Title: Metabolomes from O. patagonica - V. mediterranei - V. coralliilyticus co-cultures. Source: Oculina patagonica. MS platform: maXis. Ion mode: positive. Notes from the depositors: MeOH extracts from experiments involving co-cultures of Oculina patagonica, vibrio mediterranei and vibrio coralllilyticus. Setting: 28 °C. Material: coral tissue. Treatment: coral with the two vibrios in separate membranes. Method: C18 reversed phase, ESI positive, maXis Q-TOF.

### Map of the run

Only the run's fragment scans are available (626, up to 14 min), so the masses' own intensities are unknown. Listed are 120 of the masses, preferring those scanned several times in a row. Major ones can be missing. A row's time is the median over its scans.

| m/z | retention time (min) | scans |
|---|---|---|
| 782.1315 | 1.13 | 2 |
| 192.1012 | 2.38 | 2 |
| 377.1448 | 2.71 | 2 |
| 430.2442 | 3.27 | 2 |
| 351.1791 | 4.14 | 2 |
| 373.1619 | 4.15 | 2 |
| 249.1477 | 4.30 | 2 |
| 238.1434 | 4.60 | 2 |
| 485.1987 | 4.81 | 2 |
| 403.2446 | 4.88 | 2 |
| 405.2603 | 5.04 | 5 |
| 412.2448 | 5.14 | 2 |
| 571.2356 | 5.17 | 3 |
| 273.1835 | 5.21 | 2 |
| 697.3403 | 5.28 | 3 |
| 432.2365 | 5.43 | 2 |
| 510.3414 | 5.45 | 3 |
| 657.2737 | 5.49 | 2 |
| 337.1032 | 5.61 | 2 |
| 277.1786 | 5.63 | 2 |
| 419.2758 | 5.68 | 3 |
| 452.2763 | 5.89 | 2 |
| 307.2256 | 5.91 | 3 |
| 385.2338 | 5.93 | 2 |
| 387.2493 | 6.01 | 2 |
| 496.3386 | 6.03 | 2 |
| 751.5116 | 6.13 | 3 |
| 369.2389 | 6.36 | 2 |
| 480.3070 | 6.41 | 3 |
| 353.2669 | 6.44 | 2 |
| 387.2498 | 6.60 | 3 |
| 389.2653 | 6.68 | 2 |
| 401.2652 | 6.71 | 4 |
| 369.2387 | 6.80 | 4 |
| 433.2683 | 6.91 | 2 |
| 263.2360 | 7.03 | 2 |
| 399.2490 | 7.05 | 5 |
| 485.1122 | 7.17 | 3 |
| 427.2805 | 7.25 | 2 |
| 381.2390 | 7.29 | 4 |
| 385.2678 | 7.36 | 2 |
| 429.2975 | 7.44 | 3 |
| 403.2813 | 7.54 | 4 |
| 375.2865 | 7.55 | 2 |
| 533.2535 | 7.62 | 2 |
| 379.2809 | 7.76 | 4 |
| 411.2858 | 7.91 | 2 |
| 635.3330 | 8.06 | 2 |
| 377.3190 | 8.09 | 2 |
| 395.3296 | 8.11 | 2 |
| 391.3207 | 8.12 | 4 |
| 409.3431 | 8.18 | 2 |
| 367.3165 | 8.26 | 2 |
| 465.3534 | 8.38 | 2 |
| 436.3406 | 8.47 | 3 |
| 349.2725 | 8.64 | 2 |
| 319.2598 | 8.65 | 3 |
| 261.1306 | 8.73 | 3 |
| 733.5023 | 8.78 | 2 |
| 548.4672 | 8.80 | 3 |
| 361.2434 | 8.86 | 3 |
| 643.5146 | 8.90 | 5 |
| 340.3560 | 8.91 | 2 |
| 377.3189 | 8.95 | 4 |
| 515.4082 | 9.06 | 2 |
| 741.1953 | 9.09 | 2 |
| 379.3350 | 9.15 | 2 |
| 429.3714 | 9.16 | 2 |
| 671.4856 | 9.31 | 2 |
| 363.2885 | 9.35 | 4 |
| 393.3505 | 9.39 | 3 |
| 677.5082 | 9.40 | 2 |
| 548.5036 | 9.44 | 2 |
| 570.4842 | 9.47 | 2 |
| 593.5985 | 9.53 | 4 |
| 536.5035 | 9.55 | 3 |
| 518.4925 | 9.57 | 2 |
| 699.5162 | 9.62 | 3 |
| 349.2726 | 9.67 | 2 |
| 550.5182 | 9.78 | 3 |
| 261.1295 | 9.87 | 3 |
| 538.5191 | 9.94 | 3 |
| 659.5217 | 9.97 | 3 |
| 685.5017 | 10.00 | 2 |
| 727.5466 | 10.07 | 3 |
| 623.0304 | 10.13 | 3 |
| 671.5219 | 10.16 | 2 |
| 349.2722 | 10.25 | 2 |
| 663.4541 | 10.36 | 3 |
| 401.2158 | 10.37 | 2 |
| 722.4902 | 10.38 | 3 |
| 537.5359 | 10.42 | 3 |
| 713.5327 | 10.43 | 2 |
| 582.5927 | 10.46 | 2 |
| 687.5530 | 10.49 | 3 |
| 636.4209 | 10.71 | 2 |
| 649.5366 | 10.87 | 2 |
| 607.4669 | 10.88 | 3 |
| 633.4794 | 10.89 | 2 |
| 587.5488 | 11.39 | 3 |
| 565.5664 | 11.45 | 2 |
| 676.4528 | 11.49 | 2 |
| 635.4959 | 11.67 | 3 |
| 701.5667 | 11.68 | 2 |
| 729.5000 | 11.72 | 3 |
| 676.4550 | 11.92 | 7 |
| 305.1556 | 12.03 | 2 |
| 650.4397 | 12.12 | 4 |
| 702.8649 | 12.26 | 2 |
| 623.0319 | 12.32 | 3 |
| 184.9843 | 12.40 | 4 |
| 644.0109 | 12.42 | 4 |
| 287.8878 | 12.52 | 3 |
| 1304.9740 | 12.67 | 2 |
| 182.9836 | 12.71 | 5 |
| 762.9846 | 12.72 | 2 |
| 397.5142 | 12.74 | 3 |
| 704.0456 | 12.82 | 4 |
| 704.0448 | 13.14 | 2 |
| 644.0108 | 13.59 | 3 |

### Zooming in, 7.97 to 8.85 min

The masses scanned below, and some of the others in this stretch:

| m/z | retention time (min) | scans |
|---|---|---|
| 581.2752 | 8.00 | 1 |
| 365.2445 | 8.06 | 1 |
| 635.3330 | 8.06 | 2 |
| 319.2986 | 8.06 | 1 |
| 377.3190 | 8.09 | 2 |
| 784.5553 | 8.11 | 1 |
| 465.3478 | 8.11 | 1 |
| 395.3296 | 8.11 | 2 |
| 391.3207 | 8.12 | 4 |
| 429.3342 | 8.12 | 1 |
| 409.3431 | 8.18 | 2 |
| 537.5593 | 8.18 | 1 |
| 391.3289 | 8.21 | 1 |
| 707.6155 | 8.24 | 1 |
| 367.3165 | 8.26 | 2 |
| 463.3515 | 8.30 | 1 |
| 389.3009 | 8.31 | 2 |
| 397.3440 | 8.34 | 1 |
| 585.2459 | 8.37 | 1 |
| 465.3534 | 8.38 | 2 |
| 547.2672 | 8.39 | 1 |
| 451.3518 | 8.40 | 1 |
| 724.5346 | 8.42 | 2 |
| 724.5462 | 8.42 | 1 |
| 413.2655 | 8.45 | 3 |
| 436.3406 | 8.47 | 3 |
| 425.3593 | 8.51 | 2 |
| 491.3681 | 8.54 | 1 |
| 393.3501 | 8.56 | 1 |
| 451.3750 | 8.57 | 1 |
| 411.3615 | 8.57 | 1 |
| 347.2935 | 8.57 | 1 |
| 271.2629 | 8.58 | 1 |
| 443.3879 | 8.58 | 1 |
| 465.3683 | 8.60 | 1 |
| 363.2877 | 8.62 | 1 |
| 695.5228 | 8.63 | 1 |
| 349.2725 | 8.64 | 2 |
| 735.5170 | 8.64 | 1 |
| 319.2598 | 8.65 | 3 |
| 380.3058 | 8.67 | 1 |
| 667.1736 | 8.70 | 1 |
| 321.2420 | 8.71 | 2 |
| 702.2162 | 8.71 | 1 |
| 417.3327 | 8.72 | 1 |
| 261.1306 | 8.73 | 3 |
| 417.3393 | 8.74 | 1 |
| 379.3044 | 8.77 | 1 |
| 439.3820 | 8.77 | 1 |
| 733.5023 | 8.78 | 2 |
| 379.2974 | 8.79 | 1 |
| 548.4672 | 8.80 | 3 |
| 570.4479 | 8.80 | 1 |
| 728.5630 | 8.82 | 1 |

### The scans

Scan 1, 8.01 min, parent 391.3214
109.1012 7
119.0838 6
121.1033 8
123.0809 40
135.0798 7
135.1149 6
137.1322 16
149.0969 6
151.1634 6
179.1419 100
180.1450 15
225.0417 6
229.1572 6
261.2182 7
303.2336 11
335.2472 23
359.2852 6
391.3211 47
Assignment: Tentative composition C25H43O3+.
Peaks: 391.3211 C25H43O3+ (precursor); 303.2336 C20H31O2+ (C5H12O lost); 179.1419 C12H19O+; 149.0969 C10H13O+; 137.1322 C10H17+; 135.0798 C9H11O+; 123.0809 C8H11O+; 109.1012 C8H13+

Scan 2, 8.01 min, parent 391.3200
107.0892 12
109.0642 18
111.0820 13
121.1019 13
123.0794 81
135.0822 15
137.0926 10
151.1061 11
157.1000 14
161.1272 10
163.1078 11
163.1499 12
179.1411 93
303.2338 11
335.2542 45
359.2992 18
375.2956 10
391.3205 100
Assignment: Tentative composition C25H43O3+. Some main peaks are unassigned, so the spectrum may be mixed.

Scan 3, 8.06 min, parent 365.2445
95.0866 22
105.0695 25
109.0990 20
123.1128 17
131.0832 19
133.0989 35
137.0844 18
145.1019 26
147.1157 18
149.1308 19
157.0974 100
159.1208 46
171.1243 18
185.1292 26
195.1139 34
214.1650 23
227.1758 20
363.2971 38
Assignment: The ion is C23H34NaO2+. This ion alone may not settle the call.

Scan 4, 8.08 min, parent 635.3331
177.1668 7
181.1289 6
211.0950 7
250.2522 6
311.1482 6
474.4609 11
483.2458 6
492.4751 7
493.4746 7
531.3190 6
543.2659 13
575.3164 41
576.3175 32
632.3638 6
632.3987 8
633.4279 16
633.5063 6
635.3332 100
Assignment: Losses from the precursor: C2H4O2 to 575.3164.

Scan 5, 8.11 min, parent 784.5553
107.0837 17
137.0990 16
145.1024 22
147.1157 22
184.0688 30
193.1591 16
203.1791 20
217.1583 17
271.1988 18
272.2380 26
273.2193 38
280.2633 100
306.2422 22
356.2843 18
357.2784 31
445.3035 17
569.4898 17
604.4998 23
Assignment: Low-mass fragments fit 145.1024 C11H13+.

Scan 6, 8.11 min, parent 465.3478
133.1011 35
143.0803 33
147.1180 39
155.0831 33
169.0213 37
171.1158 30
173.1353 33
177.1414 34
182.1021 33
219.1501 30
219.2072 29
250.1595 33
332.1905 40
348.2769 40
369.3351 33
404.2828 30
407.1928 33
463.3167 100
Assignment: Low-mass fragments fit 147.1180 C11H15+, 133.1011 C10H13+.

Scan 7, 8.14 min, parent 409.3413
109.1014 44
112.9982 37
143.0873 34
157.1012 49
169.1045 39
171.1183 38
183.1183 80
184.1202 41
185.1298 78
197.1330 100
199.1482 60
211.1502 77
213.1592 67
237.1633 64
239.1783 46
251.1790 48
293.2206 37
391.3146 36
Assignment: Formula candidates: C24H45N2O3+ 0.28. Low-mass fragments fit 157.1012 C12H13+, 109.1014 C8H13+.

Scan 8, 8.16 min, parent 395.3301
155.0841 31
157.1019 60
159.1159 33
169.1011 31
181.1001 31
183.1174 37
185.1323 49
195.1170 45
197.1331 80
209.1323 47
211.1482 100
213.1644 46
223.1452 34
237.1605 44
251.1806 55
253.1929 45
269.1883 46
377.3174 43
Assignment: The ion is C28H43O+.
Peaks: 377.3174 C28H41+ (H2O lost); 269.1883 C19H25O+ (C9H18 lost); 251.1806 C19H23+ (C9H20O lost); 213.1644 C16H21+ (C12H22O lost); 211.1482 C16H19+ (C12H24O lost); 209.1323 C16H17+ (C12H26O lost); 197.1331 C15H17+ (C13H26O lost); 195.1170 C15H15+; 185.1323 C14H17+; 183.1174 C14H15+; 181.1001 C14H13+; 169.1011 C13H13+; 159.1159 C12H15+; 157.1019 C12H13+

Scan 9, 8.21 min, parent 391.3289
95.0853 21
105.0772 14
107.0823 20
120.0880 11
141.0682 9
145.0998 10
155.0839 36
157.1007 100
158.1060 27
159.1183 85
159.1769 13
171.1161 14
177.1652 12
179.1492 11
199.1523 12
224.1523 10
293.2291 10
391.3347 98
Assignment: Low-mass fragments fit 95.0853 C7H11+.

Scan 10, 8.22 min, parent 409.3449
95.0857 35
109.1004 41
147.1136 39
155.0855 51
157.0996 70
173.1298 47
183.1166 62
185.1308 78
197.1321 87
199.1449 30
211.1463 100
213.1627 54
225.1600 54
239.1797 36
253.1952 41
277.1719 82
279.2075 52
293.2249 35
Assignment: Tentative composition C29H45O+. This scan alone may not settle the call. Some main peaks are unassigned, so the spectrum may be mixed.

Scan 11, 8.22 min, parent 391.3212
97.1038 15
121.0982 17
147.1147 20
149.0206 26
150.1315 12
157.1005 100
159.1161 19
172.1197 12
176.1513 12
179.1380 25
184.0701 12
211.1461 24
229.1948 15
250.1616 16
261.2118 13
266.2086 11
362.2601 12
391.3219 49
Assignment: Tentative composition C25H43O3+. Some main peaks are unassigned, so the spectrum may be mixed.

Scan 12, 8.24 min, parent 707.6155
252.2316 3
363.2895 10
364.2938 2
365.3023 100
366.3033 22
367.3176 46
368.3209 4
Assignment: Tentative composition C42H84NaO6+.
Peaks: 367.3176 C21H44NaO3+

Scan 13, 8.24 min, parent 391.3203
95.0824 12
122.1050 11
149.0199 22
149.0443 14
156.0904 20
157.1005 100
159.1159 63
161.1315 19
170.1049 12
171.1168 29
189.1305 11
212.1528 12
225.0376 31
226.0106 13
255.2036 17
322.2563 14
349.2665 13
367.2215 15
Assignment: Tentative composition C25H43O3+.

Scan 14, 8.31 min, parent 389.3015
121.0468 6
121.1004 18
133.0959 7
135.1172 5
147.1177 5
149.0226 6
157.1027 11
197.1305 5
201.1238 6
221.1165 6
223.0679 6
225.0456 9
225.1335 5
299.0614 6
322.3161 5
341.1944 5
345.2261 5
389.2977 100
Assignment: Low-mass fragments fit 147.1177 C11H15+, 135.1172 C10H15+.

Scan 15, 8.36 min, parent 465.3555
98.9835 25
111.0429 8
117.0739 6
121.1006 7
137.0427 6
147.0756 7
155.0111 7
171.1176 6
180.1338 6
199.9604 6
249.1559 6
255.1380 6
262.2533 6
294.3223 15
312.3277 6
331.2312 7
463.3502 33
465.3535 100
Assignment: Low-mass fragments fit 171.1176 C13H15+, 147.0756 C5H11N2O3+.

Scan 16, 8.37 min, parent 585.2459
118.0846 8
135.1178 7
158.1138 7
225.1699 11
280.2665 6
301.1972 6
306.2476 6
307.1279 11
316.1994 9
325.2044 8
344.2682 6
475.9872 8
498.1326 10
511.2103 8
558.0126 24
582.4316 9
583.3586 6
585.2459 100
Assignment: Low-mass fragments fit 135.1178 C10H15+.

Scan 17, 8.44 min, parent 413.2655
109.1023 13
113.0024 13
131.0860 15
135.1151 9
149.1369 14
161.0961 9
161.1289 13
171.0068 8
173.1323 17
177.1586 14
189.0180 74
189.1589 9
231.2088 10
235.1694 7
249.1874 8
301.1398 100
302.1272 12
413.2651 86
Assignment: C24H38NaO4+; most likely C24H38O4 as [M+Na]+. No structure assigned. Likely class: Benzene and substituted derivatives.
Ranked candidates for C24H38O4 [M+Na]+: Dioctyl Phthalate, CCCCCCCCOC(=O)c1ccccc1C(=O)OCCCCCCCC: 0.25; Diisooctyl phthalate, CC(C)CCCCCOC(=O)c1ccccc1C(=O)OCCCCCC(C)C: 0.11; 2-hexadecoxycarbonylbenzoic acid, CCCCCCCCCCCCCCCCOC(=O)c1ccccc1C(=O)O: 0.03; something else: 0.61
Peaks: 413.2651 C24H38NaO4+ (precursor); 301.1398 C16H22NaO4+ (C8H16 lost); 235.1694 C15H23O2+ (C9H15NaO2 lost); 173.1323 C13H17+; 161.0961 C11H13O+; 131.0860 C10H11+; 109.1023 C8H13+

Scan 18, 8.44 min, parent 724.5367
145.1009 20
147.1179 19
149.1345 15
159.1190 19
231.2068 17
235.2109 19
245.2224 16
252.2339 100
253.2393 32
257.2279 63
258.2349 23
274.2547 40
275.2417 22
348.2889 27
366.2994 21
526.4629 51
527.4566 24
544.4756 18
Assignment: Probably HexCer 35:4;O3, C41H73NO9, as [M+H]+.
Peaks: 544.4756 C35H62NO3+ (C6H12O6 lost); 526.4629 C35H60NO2+ (C6H14O7 lost); 366.2994 C22H40NO3+; 348.2889 C22H38NO2+; 274.2547 C19H32N+; 257.2279 C19H29+; 252.2339 C16H30NO+; 147.1179 C11H15+; 145.1009 C11H13+

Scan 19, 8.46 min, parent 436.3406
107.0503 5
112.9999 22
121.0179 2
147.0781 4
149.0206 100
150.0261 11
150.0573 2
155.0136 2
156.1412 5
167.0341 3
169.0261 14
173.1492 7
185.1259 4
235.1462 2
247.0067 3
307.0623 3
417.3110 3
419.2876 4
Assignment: Tentative composition C26H46NO4+. This scan alone may not settle the call. Some main peaks are unassigned, so the spectrum may be mixed.

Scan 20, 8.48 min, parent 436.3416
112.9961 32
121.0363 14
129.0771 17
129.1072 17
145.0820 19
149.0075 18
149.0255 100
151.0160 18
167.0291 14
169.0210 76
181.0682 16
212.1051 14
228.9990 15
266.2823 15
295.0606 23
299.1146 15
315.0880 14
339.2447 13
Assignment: Tentative composition C26H46NO4+. Some main peaks are unassigned, so the spectrum may be mixed.

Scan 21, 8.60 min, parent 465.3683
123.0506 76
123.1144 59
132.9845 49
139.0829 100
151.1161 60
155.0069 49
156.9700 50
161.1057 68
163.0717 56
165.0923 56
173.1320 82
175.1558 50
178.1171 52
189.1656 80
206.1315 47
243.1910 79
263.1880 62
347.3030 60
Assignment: The ion is C30H50NaO2+. This ion alone may not settle the call.

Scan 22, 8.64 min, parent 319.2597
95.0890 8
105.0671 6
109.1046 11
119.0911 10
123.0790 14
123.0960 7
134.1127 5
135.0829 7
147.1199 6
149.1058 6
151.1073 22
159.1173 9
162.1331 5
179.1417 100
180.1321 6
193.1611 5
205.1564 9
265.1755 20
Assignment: Low-mass fragments fit 151.1073 C5H15N2O3+.

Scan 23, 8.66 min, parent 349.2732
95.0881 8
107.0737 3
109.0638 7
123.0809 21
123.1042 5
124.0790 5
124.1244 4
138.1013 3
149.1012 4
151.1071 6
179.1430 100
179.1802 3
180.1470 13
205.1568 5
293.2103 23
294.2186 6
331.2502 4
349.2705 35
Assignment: C22H37O3+; most likely C22H36O3 as [M+H]+. No structure assigned.
Peaks: 349.2705 C22H37O3+ (precursor); 293.2103 C18H29O3+ (C4H8 lost); 179.1430 C12H19O+ (C10H18O2 lost); 123.0809 C8H11O+; 109.0638 C7H9O+

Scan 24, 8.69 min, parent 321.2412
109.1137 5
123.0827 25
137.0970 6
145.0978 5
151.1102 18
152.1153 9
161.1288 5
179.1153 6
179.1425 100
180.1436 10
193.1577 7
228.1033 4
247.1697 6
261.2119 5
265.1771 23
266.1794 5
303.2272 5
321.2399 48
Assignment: The ion is C20H33O3+. This scan alone may not settle the call.
Peaks: 321.2399 C20H33O3+ (precursor); 247.1697 C16H23O2+ (C4H10O lost); 193.1577 C13H21O+ (C7H12O2 lost); 179.1425 C12H19O+ (C8H14O2 lost); 137.0970 C9H13O+ (C11H20O2 lost)

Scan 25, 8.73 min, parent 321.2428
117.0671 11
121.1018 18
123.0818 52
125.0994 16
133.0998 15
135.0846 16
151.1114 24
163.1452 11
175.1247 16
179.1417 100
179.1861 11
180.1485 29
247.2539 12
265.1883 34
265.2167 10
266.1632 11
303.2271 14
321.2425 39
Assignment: The ion is C20H33O3+.

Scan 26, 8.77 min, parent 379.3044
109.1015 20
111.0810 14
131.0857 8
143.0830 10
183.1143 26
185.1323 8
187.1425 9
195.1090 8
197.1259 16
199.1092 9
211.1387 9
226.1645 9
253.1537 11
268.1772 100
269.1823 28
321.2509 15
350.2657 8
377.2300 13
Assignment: Low-mass fragments fit 131.0857 C10H11+, 109.1015 C8H13+.

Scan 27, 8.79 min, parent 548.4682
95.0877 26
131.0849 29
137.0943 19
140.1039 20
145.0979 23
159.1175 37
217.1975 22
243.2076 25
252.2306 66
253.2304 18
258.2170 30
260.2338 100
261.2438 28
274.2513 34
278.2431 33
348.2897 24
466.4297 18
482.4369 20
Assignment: Tentative composition C34H62NO4+.

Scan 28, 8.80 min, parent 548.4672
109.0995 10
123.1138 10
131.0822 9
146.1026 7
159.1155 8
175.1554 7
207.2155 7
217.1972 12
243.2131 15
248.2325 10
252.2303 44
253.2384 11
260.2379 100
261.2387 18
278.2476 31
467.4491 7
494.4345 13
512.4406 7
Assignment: Tentative composition C34H62NO4+.
Peaks: 494.4345 C34H56NO+ (3 H2O lost); 278.2476 C18H32NO+; 260.2379 C18H30N+; 252.2303 C16H30NO+; 217.1972 C16H25+

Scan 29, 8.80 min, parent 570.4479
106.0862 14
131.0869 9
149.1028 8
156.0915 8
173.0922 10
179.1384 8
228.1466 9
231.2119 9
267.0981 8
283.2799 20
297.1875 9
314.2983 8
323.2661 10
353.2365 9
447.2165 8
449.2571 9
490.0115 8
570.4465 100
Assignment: Tentative composition C34H61NNaO4+. This ion alone may not settle the call.

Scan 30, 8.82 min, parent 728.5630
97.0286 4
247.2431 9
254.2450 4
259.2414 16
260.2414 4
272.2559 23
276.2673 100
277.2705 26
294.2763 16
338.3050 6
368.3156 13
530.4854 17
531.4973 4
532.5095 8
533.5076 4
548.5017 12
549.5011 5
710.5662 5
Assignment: [M+H]+ of HexCer 35:2;O3, C41H77NO9.
Peaks: 549.5011 C39H65O+; 548.5017 C35H66NO3+ (C6H12O6 lost); 533.5076 C39H65+; 532.5095 C35H66NO2+ (C6H12O7 lost); 368.3156 C22H42NO3+; 338.3050 C21H40NO2+; 276.2673 C19H34N+; 259.2414 C19H31+; 247.2431 C18H31+; 97.0286 C5H5O2+

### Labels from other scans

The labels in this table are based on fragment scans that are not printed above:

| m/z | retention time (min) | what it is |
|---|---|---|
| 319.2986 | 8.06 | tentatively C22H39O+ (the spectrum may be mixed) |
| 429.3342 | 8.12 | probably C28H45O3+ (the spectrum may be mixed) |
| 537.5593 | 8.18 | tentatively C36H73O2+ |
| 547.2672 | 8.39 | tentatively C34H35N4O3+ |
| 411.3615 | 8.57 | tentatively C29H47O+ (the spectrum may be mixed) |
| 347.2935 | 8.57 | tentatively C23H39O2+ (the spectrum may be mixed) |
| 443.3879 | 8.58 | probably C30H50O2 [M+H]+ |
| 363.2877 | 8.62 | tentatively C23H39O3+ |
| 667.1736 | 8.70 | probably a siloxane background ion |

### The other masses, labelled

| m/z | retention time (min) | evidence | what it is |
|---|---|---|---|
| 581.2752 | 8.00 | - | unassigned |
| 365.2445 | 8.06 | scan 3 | probably C23H34NaO2+ |
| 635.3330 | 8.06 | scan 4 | unassigned |
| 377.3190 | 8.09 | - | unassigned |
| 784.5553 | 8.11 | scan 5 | unassigned |
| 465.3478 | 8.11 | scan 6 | unassigned |
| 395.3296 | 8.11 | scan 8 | C28H43O+ |
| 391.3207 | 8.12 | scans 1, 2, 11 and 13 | tentatively C25H43O3+ |
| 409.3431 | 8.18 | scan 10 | tentatively C29H45O+ (the spectrum may be mixed) |
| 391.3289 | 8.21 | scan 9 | unassigned |
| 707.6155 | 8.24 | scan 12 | tentatively C42H84NaO6+ |
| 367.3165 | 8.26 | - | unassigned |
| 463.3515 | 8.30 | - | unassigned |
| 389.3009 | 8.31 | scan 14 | unassigned |
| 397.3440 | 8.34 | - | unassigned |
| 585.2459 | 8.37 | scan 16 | unassigned |
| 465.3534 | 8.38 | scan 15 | unassigned |
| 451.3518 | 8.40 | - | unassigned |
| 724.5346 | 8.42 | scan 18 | likely HexCer 35:4;O3, C41H73NO9 [M+H]+ |
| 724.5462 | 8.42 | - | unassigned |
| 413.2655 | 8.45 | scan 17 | probably C24H38O4 [M+Na]+ |
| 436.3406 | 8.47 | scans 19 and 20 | tentatively C26H46NO4+ (the spectrum may be mixed) |
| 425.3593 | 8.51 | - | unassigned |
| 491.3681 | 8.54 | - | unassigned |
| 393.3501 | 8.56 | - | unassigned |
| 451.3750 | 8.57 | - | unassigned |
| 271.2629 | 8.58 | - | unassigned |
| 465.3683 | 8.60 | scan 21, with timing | probably [M+Na]+ of the molecule that gives 443.3879 (C30H50O2) |
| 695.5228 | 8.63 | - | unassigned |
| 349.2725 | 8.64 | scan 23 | probably C22H36O3 [M+H]+ |
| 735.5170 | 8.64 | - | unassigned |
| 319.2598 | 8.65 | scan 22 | unassigned |
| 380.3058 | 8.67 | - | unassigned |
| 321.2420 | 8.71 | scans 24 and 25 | probably C20H33O3+ |
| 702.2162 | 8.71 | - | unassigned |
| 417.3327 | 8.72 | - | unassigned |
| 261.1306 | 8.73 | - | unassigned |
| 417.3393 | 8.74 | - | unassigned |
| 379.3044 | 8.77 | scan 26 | unassigned |
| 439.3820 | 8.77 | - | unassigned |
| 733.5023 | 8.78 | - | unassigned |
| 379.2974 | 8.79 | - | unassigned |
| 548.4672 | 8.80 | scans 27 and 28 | tentatively C34H62NO4+ |
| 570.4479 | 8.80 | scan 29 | tentatively C34H61NNaO4+ |
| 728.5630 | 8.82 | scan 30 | HexCer 35:2;O3, C41H77NO9 [M+H]+ |

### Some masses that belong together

- At 8.58 min, 2 masses probably come from one molecule, C30H50O2: 443.3879 [M+H]+ and 465.3683 [M+Na]+.